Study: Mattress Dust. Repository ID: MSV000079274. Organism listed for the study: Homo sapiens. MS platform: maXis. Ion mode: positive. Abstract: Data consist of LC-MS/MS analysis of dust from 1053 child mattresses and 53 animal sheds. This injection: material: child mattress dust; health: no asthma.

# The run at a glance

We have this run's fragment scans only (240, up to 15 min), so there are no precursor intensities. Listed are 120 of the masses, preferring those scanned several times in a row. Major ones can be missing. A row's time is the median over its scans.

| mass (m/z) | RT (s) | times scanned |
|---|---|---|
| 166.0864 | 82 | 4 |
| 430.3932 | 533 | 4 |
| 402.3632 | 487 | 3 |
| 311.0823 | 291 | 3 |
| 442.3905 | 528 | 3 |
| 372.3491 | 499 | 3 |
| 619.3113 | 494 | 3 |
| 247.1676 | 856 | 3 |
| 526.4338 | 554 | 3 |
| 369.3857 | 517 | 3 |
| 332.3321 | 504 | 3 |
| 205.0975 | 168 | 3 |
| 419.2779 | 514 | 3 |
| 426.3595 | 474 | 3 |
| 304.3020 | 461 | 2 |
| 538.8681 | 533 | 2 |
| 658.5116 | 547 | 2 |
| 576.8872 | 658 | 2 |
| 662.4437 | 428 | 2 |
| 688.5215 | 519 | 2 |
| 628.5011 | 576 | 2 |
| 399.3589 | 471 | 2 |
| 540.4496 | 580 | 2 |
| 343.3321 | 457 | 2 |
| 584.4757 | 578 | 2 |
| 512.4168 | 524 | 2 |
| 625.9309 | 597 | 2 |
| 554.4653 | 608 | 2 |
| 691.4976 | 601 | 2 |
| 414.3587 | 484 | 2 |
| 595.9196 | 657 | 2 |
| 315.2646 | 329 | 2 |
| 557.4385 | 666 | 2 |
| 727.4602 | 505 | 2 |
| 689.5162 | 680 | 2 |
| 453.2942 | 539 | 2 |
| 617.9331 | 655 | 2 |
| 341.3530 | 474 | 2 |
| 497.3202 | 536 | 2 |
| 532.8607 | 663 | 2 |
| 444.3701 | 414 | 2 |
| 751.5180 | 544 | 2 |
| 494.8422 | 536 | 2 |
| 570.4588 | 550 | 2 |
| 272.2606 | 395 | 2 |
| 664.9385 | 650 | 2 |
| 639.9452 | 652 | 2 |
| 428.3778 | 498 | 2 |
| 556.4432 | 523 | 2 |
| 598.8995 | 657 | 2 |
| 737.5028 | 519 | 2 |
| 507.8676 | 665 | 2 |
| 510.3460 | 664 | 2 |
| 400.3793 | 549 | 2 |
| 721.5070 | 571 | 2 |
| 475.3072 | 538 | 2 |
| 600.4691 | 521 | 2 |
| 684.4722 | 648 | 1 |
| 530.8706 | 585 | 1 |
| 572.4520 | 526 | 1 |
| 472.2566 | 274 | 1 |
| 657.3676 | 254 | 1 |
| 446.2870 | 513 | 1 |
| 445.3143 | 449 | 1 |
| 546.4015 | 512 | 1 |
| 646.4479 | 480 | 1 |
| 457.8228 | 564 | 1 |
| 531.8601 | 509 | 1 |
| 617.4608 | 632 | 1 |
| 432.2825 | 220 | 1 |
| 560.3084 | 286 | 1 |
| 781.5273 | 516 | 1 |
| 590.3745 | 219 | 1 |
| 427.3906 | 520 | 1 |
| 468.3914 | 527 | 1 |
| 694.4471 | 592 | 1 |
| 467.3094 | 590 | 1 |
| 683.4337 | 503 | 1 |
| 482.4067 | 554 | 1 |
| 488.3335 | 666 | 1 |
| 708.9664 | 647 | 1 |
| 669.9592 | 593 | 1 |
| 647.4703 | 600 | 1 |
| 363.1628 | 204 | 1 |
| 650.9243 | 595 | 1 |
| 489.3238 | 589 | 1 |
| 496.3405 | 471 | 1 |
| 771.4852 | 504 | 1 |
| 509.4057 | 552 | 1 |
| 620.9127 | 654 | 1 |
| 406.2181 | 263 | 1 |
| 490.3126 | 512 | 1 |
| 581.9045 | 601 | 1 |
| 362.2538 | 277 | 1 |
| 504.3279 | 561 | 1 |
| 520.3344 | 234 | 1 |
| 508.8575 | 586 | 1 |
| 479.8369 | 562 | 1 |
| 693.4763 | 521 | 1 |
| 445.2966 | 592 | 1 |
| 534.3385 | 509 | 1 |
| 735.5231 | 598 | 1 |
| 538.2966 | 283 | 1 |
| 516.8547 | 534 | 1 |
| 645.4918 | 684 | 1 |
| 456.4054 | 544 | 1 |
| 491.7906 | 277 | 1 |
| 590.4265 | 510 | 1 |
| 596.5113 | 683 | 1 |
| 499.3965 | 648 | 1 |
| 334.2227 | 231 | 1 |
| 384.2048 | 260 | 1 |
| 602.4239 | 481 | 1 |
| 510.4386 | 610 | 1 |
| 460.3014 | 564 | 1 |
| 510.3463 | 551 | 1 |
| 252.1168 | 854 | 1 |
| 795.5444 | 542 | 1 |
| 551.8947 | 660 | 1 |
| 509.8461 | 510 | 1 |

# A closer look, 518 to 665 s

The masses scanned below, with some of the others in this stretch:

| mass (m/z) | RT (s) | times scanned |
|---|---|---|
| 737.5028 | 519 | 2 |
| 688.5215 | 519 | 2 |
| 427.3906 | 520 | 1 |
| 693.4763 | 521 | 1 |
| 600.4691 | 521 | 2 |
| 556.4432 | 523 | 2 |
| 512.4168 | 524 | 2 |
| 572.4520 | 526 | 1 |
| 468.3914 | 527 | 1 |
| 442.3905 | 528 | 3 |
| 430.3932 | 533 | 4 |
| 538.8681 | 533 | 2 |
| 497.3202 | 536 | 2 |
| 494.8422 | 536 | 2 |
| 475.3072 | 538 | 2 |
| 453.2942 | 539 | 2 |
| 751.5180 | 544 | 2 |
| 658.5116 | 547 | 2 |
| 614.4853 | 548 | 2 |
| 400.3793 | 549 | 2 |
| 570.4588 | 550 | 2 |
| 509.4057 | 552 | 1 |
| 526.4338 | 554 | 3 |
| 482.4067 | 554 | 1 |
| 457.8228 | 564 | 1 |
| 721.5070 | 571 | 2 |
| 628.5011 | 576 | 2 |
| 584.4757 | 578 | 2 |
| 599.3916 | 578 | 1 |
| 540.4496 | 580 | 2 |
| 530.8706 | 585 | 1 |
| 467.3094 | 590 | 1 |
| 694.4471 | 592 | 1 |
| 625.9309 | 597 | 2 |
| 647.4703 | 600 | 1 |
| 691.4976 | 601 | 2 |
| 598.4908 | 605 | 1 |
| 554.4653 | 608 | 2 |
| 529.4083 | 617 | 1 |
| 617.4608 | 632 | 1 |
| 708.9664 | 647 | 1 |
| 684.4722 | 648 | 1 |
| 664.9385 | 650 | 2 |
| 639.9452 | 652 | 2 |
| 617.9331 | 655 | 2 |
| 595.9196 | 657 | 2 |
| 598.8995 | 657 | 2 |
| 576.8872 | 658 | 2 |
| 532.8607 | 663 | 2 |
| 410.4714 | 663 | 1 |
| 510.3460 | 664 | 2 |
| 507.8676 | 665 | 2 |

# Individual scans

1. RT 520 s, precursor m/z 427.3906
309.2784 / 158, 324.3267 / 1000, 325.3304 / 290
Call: Tentatively carboxymethyl-dimethyl-[3-(octadecanoylamino)propyl]azanium, CCCCCCCCCCCCCCCCCC(=O)NCCC[N+](C)(C)CC(=O)[O-] or a related isomer (C25H50N2O3, [M+H]+). Estimated probability 0.68.
Annotated peaks:
- m/z 324.3267 C21H42NO+
- m/z 309.2784 C20H37O2+

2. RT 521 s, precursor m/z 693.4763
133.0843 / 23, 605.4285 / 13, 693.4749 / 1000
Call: Likely formula C34H70O12 ([M+Na]+, ion C34H70NaO12+). This ion alone may not settle the call. Estimated probability 0.82.

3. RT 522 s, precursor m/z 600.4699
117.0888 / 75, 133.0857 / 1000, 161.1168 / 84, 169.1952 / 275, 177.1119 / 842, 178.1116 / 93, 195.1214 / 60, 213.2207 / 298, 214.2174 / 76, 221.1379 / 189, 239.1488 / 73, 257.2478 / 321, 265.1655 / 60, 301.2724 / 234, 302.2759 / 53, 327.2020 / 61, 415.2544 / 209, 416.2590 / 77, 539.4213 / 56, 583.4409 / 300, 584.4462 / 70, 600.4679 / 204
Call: Tentatively Polidocanol, CCCCCCCCCCCCOCCOCCOCCOCCOCCOCCOCCOCCOCCO or a related isomer (C30H62O10, [M+NH4]+). Estimated probability 0.58.
Annotated peaks:
- m/z 600.4679 C30H66NO10+ (precursor)
- m/z 583.4409 C30H63O10+ loss of NH3
- m/z 539.4213 C28H59O9+ loss of C2H7NO
- m/z 415.2544 C18H39O10+
- m/z 327.2020 C14H31O8+
- m/z 301.2724 C18H37O3+
- m/z 265.1655 C12H25O6+
- m/z 257.2478 C16H33O2+
- m/z 239.1488 C10H23O6+
- m/z 221.1379 C10H21O5+
- m/z 214.2174 C13H28NO+
- m/z 213.2207 C14H29O+
- m/z 195.1214 C8H19O5+
- m/z 169.1952 C12H25+
- m/z 161.1168 C8H17O3+

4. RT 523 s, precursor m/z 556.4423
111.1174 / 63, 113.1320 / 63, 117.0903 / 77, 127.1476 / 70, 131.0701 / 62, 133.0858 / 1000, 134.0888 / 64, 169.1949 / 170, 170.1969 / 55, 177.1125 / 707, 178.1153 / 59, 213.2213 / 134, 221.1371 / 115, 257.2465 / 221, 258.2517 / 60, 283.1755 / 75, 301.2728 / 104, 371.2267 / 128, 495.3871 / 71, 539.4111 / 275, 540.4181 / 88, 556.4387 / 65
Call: Tentatively Octaethylene glycol monododecyl ether, CCCCCCCCCCCCOCCOCCOCCOCCOCCOCCOCCOCCO or a related isomer (C28H58O9, [M+NH4]+). Estimated probability 0.60.
Annotated peaks:
- m/z 556.4387 C28H62NO9+ (precursor)
- m/z 539.4111 C28H59O9+ loss of NH3
- m/z 495.3871 C26H55O8+ loss of C2H7NO
- m/z 371.2267 C16H35O9+
- m/z 301.2728 C18H37O3+
- m/z 283.1755 C12H27O7+
- m/z 257.2465 C16H33O2+
- m/z 221.1371 C10H21O5+
- m/z 213.2213 C14H29O+
- m/z 169.1949 C12H25+
- m/z 131.0701 C6H11O3+
- m/z 127.1476 C9H19+
- m/z 117.0903 C6H13O2+
- m/z 113.1320 C8H17+
- m/z 111.1174 C8H15+

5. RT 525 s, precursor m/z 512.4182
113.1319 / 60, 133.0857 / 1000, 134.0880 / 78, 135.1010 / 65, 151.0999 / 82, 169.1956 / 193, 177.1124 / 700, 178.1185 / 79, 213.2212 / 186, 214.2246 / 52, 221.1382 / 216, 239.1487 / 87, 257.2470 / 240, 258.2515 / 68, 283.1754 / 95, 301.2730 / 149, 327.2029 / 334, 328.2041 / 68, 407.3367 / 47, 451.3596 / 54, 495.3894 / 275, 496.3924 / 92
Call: Tentatively Dodecylheptaglycol, CCCCCCCCCCCCOCCOCCOCCOCCOCCOCCOCCO or a related isomer (C26H54O8, [M+NH4]+). Estimated probability 0.64.
Annotated peaks:
- m/z 495.3894 C26H55O8+ loss of NH3
- m/z 451.3596 C24H51O7+ loss of C2H7NO
- m/z 407.3367 C22H47O6+
- m/z 327.2029 C14H31O8+
- m/z 283.1754 C12H27O7+
- m/z 257.2470 C16H33O2+
- m/z 239.1487 C10H23O6+
- m/z 221.1382 C10H21O5+
- m/z 213.2212 C14H29O+
- m/z 169.1956 C12H25+
- m/z 135.1010 C6H15O3+
- m/z 113.1319 C8H17+

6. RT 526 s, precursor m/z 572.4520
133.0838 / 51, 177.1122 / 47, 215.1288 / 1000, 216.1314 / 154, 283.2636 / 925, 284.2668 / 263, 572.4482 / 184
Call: Best ion formula, uncertain: C32H62NO7+. Estimated probability 0.67.
Candidates for C32H62NO7 [M]+, with the chance of each:
- CCCCCCCCCCCCCCCC(=O)OCC[N+](C)(CCO)CCOC(=O)CCCCCCCC(=O)O (in silico), p=0.14
- other, p=0.86
Annotated peaks:
- m/z 572.4482 C32H62NO7+ (precursor)
- m/z 283.2636 C18H35O2+
- m/z 215.1288 C11H19O4+

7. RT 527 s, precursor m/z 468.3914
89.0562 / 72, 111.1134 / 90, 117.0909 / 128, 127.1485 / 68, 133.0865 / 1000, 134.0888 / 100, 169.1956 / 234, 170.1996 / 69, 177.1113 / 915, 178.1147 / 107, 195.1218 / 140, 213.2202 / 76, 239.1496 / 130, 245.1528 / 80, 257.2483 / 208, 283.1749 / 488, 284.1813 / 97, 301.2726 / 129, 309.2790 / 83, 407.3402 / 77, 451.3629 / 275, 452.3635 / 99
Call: Tentatively Hexaethylene glycol monododecyl ether, CCCCCCCCCCCCOCCOCCOCCOCCOCCOCCO or a related isomer (C24H50O7, [M+NH4]+). Estimated probability 0.54.
Annotated peaks:
- m/z 451.3629 C24H51O7+ loss of NH3
- m/z 407.3402 C22H47O6+ loss of C2H7NO
- m/z 283.1749 C12H27O7+
- m/z 257.2483 C16H33O2+
- m/z 239.1496 C10H23O6+
- m/z 213.2202 C14H29O+
- m/z 195.1218 C8H19O5+
- m/z 169.1956 C12H25+
- m/z 127.1485 C9H19+
- m/z 117.0909 C6H13O2+

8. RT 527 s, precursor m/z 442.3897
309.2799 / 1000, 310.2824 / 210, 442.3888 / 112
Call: Best ion formula, uncertain: C26H52NO4+. A better scan would help confirm this. Estimated probability 0.87.
Annotated peaks:
- m/z 442.3888 C26H52NO4+ (precursor)
- m/z 309.2799 C20H37O2+

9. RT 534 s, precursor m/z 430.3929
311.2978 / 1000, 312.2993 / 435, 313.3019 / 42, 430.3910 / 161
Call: Tentatively bis(2-hydroxyethyl)-methyl-(2-octadecanoyloxyethyl)azanium, CCCCCCCCCCCCCCCCCC(=O)OCC[N+](C)(CCO)CCO or a related isomer (C25H52NO4, [M]+). Estimated probability 0.62.
Annotated peaks:
- m/z 430.3910 C25H52NO4+ (precursor)
- m/z 311.2978 C20H39O2+

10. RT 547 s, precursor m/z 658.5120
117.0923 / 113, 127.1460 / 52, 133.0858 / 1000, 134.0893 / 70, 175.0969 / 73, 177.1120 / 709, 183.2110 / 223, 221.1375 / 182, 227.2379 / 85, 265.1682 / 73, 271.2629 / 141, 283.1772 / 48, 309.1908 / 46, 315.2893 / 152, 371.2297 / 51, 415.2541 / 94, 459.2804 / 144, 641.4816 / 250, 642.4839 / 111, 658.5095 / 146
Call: Tentatively C13-Alcohol-10-ethoxylate, CCCCCCCCCCCCCOCCOCCOCCOCCOCCOCCOCCOCCOCCOCCO or a related isomer (C33H68O11, [M+NH4]+). Estimated probability 0.52.
Candidates for C33H68O11 [M+NH4]+, with the chance of each:
- C13-Alcohol-10-ethoxylate, CCCCCCCCCCCCCOCCOCCOCCOCCOCCOCCOCCOCCOCCOCCO, p=0.41
- CC(C)CCCCCCCCCCOCCOCCOCCOCCOCCOCCOCCOCCOCCOCCO, p=0.04
- other, p=0.55
Annotated peaks:
- m/z 658.5095 C33H72NO11+ (precursor)
- m/z 641.4816 C33H69O11+ loss of NH3
- m/z 459.2804 C20H43O11+
- m/z 415.2541 C18H39O10+
- m/z 371.2297 C16H35O9+
- m/z 315.2893 C19H39O3+
- m/z 309.1908 C14H29O7+
- m/z 271.2629 C17H35O2+
- m/z 227.2379 C15H31O+
- m/z 221.1375 C10H21O5+
- m/z 183.2110 C13H27+
- m/z 175.0969 C8H15O4+
- m/z 117.0923 C6H13O2+

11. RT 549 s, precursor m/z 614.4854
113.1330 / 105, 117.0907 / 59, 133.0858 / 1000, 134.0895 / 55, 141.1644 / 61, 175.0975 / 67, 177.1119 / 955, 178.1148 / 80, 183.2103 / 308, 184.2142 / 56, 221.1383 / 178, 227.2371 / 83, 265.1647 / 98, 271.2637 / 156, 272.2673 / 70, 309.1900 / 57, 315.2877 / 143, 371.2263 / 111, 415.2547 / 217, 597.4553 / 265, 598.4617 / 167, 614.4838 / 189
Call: Tentatively CCCCCCCCCCCCCOCCOCCOCCOCCOCCOCCOCCOCCOCCO or a related isomer (C31H64O10, [M+NH4]+). Estimated probability 0.51.
Candidates for C31H64O10 [M+NH4]+, with the chance of each:
- CCCCCCCCCCCCCOCCOCCOCCOCCOCCOCCOCCOCCOCCO, p=0.37
- CC(C)CCCCCCCCCCOCCOCCOCCOCCOCCOCCOCCOCCOCCO, p=0.06
- CCCCCCCCCCC(C)COCCOCCOCCOCCOCCOCCOCCOCCOCCO, p=0.04
- other, p=0.53
Annotated peaks:
- m/z 614.4838 C31H68NO10+ (precursor)
- m/z 597.4553 C31H65O10+ loss of NH3
- m/z 415.2547 C18H39O10+
- m/z 371.2263 C16H35O9+
- m/z 315.2877 C19H39O3+
- m/z 309.1900 C14H29O7+
- m/z 271.2637 C17H35O2+
- m/z 265.1647 C12H25O6+
- m/z 227.2371 C15H31O+
- m/z 221.1383 C10H21O5+
- m/z 183.2103 C13H27+
- m/z 175.0975 C8H15O4+
- m/z 141.1644 C10H21+
- m/z 117.0907 C6H13O2+
- m/z 113.1330 C8H17+

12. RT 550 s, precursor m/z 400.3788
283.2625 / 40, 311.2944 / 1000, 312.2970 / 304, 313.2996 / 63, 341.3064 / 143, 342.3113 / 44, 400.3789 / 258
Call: Best ion formula, uncertain: C24H50NO3+. Estimated probability 0.86.
Candidates for C24H50NO3 [M]+, with the chance of each:
- 2-hydroxyethyl-dimethyl-(2-octadecanoyloxyethyl)azanium, CCCCCCCCCCCCCCCCCC(=O)OCC[N+](C)(C)CCO, p=0.45
- other, p=0.55
Annotated peaks:
- m/z 400.3789 C24H50NO3+ (precursor)
- m/z 341.3064 C21H41O3+ loss of C3H9N
- m/z 311.2944 C20H39O2+ loss of C4H11NO
- m/z 283.2625 C18H35O2+

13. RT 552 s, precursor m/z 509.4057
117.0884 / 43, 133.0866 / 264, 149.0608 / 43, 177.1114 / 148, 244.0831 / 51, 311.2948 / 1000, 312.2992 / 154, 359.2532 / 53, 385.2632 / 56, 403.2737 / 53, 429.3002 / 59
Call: Best ion formula, uncertain: C27H57O8+. A better scan would help confirm this. Much of the strong signal is not assigned to this ion.

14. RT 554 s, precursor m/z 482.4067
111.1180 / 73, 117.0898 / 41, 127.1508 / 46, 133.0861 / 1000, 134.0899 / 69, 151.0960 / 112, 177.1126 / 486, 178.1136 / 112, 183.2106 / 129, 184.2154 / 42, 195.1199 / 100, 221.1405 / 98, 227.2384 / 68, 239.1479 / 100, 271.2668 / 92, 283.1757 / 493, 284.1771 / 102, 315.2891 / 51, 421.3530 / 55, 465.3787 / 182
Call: Likely formula C25H52O7 ([M+NH4]+, ion C25H56NO7+). Estimated probability 0.87. Likely class: Organooxygen compounds.
Candidates for C25H52O7 [M+NH4]+, with the chance of each:
- CCCCCCCCCCCCCOCCOCCOCCOCCOCCOCCO, p=0.24
- CCCCCCCCCCCC(C)OCCOCCOCCOCCOCCOCCO (in silico), p=0.08
- other, p=0.68
Annotated peaks:
- m/z 465.3787 C25H53O7+ loss of NH3
- m/z 421.3530 C23H49O6+ loss of C2H7NO
- m/z 283.1757 C12H27O7+
- m/z 239.1479 C10H23O6+
- m/z 227.2384 C15H31O+
- m/z 183.2106 C13H27+
- m/z 151.0960 C6H15O4+
- m/z 117.0898 C6H13O2+
- m/z 111.1180 C8H15+

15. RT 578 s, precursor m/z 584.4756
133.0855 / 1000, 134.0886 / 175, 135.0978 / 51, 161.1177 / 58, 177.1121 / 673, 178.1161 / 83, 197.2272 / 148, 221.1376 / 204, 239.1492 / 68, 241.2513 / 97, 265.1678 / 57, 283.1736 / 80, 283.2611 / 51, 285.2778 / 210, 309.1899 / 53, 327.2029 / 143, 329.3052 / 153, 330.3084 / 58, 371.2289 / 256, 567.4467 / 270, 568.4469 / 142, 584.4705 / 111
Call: Tentatively CCCCCCCCCCCCCCOCCOCCOCCOCCOCCOCCOCCOCCO or a related isomer (C30H62O9, [M+NH4]+). Estimated probability 0.52. Likely class: Organooxygen compounds.
Annotated peaks:
- m/z 584.4705 C30H66NO9+ (precursor)
- m/z 568.4469 C29H62NO9+ loss of CH4
- m/z 567.4467 C30H63O9+ loss of NH3
- m/z 371.2289 C16H35O9+
- m/z 327.2029 C14H31O8+
- m/z 309.1899 C14H29O7+
- m/z 285.2778 C18H37O2+
- m/z 283.2611 C18H35O2+
- m/z 283.1736 C12H27O7+
- m/z 241.2513 C16H33O+
- m/z 239.1492 C10H23O6+
- m/z 221.1376 C10H21O5+
- m/z 197.2272 C14H29+
- m/z 161.1177 C8H17O3+

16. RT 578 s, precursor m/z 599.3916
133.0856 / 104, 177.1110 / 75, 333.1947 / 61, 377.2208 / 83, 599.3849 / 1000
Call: Best ion formula, uncertain: C34H56NaO7+. This ion alone may not settle the call. Estimated probability 0.54.

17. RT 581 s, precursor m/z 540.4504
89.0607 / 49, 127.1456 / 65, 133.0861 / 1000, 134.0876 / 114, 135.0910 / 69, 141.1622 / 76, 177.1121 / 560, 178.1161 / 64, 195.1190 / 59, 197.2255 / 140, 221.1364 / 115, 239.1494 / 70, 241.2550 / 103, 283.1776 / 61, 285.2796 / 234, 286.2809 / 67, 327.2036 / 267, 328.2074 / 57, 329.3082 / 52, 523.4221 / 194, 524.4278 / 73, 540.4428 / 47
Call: Likely formula C28H58O8 ([M+NH4]+, ion C28H62NO8+). Estimated probability 0.80. Likely class: Organooxygen compounds. A better scan would help confirm this.
Candidates for C28H58O8 [M+NH4]+, with the chance of each:
- CCCCCCCCCCCCCCOCCOCCOCCOCCOCCOCCOCCO, p=0.32
- other, p=0.68
Annotated peaks:
- m/z 540.4428 C28H62NO8+ (precursor)
- m/z 523.4221 C28H59O8+ loss of NH3
- m/z 327.2036 C14H31O8+
- m/z 285.2796 C18H37O2+
- m/z 241.2550 C16H33O+
- m/z 239.1494 C10H23O6+
- m/z 197.2255 C14H29+
- m/z 195.1190 C15H15+
- m/z 141.1622 C10H21+

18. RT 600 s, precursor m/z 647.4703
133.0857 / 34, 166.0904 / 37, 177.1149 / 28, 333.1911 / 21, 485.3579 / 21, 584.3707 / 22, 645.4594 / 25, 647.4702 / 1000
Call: Best ion formula, uncertain: C33H68NaO10+. A better scan would help confirm this.

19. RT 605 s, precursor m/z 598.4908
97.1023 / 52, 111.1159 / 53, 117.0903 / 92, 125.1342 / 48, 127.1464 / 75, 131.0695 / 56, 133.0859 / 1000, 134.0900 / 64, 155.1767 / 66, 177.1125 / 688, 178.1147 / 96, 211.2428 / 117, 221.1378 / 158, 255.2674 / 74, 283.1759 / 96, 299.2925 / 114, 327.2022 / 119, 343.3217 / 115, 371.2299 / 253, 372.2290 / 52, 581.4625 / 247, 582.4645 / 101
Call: Tentatively CCCCCCCCCCCCCCCOCCOCCOCCOCCOCCOCCOCCOCCO or a related isomer (C31H64O9, [M+NH4]+). Estimated probability 0.51.
Candidates for C31H64O9 [M+NH4]+, with the chance of each:
- CCCCCCCCCCCCCCCOCCOCCOCCOCCOCCOCCOCCOCCO, p=0.41
- other, p=0.59
Annotated peaks:
- m/z 581.4625 C31H65O9+ loss of NH3
- m/z 371.2299 C16H35O9+
- m/z 327.2022 C14H31O8+
- m/z 299.2925 C19H39O2+
- m/z 283.1759 C12H27O7+
- m/z 255.2674 C17H35O+
- m/z 211.2428 C15H31+
- m/z 131.0695 C6H11O3+
- m/z 127.1464 C9H19+
- m/z 125.1342 C9H17+
- m/z 117.0903 C6H13O2+
- m/z 111.1159 C8H15+
- m/z 97.1023 C7H13+

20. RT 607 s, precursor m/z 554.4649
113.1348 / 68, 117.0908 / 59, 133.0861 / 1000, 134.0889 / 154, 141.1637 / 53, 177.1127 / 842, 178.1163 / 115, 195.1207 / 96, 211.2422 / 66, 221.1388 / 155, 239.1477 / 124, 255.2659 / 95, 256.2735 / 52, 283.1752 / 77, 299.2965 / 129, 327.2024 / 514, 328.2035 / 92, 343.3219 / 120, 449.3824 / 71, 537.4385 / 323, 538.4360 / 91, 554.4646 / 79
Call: Tentatively CCCCCCCCCCCCCCCOCCOCCOCCOCCOCCOCCOCCO or a related isomer (C29H60O8, [M+NH4]+). Estimated probability 0.54.
Annotated peaks:
- m/z 554.4646 C29H64NO8+ (precursor)
- m/z 538.4360 C28H60NO8+ loss of CH4
- m/z 537.4385 C29H61O8+ loss of NH3
- m/z 449.3824 C25H53O6+
- m/z 327.2024 C14H31O8+
- m/z 299.2965 C19H39O2+
- m/z 283.1752 C12H27O7+
- m/z 255.2659 C17H35O+
- m/z 239.1477 C10H23O6+
- m/z 211.2422 C15H31+
- m/z 195.1207 C8H19O5+
- m/z 141.1637 C10H21+
- m/z 117.0908 C6H13O2+

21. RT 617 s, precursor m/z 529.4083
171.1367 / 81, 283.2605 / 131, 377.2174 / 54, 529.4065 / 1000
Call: Likely formula C28H58O7 ([M+Na]+, ion C28H58NaO7+). Estimated probability 0.87. Likely class: Organooxygen compounds. This ion alone may not settle the call.
Annotated peaks:
- m/z 529.4065 C28H58NaO7+ (precursor)
- m/z 283.2605 C18H35O2+
- m/z 171.1367 C10H19O2+

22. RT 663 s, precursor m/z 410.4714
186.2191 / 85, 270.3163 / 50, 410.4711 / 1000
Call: Composition C28H60N+; not identified further. A better scan would help confirm this.

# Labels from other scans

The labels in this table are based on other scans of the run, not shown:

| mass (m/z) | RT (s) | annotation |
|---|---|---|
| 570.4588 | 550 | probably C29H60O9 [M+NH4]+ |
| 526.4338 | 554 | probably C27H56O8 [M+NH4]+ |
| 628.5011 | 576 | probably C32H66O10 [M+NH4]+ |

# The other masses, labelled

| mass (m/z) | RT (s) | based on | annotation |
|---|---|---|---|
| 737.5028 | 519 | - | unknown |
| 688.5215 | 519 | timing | probably [M+NH4]+ of the molecule that gives 693.4763 (C34H70O12) |
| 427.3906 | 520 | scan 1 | tentatively carboxymethyl-dimethyl-[3-(octadecanoylamino)propyl]azanium or an isomer, C25H50N2O3 [M+H]+, usually a lab contaminant |
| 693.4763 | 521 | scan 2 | probably C34H70O12 [M+Na]+ |
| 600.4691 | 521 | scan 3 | tentatively Polidocanol or an isomer, C30H62O10 [M+NH4]+, usually a lab contaminant |
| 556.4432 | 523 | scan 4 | tentatively Octaethylene glycol monododecyl ether or an isomer, C28H58O9 [M+NH4]+, usually a lab contaminant |
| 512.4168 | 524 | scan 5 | tentatively Dodecylheptaglycol or an isomer, C26H54O8 [M+NH4]+, usually a lab contaminant |
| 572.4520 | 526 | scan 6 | tentatively C32H62NO7+ |
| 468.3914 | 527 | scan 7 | tentatively Hexaethylene glycol monododecyl ether or an isomer, C24H50O7 [M+NH4]+, usually a lab contaminant |
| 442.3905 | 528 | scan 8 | tentatively C26H52NO4+ |
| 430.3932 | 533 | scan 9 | tentatively bis(2-hydroxyethyl)-methyl-(2-octadecanoyloxyethyl)azanium or an isomer, C25H52NO4 [M]+, usually a lab contaminant |
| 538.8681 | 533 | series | probably an ethoxylated polymer, in a series 44.026 Da apart in neutral mass |
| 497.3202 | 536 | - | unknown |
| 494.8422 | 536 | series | probably an ethoxylated polymer, in a series 44.026 Da apart in neutral mass |
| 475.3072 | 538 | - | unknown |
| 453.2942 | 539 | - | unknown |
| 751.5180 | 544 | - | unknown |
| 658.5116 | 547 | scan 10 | tentatively C13-Alcohol-10-ethoxylate or an isomer, C33H68O11 [M+NH4]+, usually a lab contaminant |
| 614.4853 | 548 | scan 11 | tentatively CCCCCCCCCCCCCOCCOCCOCCOCCOCCOCCOCCOCCOCCO or an isomer, C31H64O10 [M+NH4]+, usually a lab contaminant |
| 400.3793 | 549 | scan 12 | tentatively C24H50NO3+ |
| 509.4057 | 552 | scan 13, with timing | probably [M+H]+ of the molecule that gives 526.4338 (C27H56O8) |
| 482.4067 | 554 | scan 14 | probably C25H52O7 [M+NH4]+ |
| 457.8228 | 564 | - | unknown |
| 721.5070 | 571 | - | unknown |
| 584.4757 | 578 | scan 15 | tentatively CCCCCCCCCCCCCCOCCOCCOCCOCCOCCOCCOCCOCCO or an isomer, C30H62O9 [M+NH4]+, usually a lab contaminant |
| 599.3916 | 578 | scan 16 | tentatively C34H56NaO7+ |
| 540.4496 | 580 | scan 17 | probably C28H58O8 [M+NH4]+ |
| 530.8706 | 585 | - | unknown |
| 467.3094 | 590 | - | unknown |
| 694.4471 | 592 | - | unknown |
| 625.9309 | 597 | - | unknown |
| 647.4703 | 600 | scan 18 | tentatively C33H68NaO10+ |
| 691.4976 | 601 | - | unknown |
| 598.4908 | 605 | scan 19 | tentatively CCCCCCCCCCCCCCCOCCOCCOCCOCCOCCOCCOCCOCCO or an isomer, C31H64O9 [M+NH4]+, usually a lab contaminant |
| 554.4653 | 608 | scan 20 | tentatively CCCCCCCCCCCCCCCOCCOCCOCCOCCOCCOCCOCCO or an isomer, C29H60O8 [M+NH4]+, usually a lab contaminant |
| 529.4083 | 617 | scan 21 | probably C28H58O7 [M+Na]+ |
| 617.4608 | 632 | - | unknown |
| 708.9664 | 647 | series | probably an ethoxylated polymer, in a series 44.026 Da apart in neutral mass |
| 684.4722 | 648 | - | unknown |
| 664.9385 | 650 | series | probably an ethoxylated polymer, in a series 44.026 Da apart in neutral mass |
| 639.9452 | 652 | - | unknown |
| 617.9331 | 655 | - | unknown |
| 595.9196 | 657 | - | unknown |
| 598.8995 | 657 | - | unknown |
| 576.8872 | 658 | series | probably an ethoxylated polymer, in a series 44.026 Da apart in neutral mass |
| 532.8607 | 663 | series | probably an ethoxylated polymer, in a series 44.026 Da apart in neutral mass |
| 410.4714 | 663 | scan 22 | probably C28H60N+ |
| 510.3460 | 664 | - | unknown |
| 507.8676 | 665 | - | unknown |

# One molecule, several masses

- At 521 s, 2 masses probably come from one molecule, C34H70O12: 693.4763 [M+Na]+ and 688.5215 [M+NH4]+.
- At 554 s, 2 masses probably come from one molecule, C27H56O8: 526.4338 [M+NH4]+ and 509.4057 [M+H]+.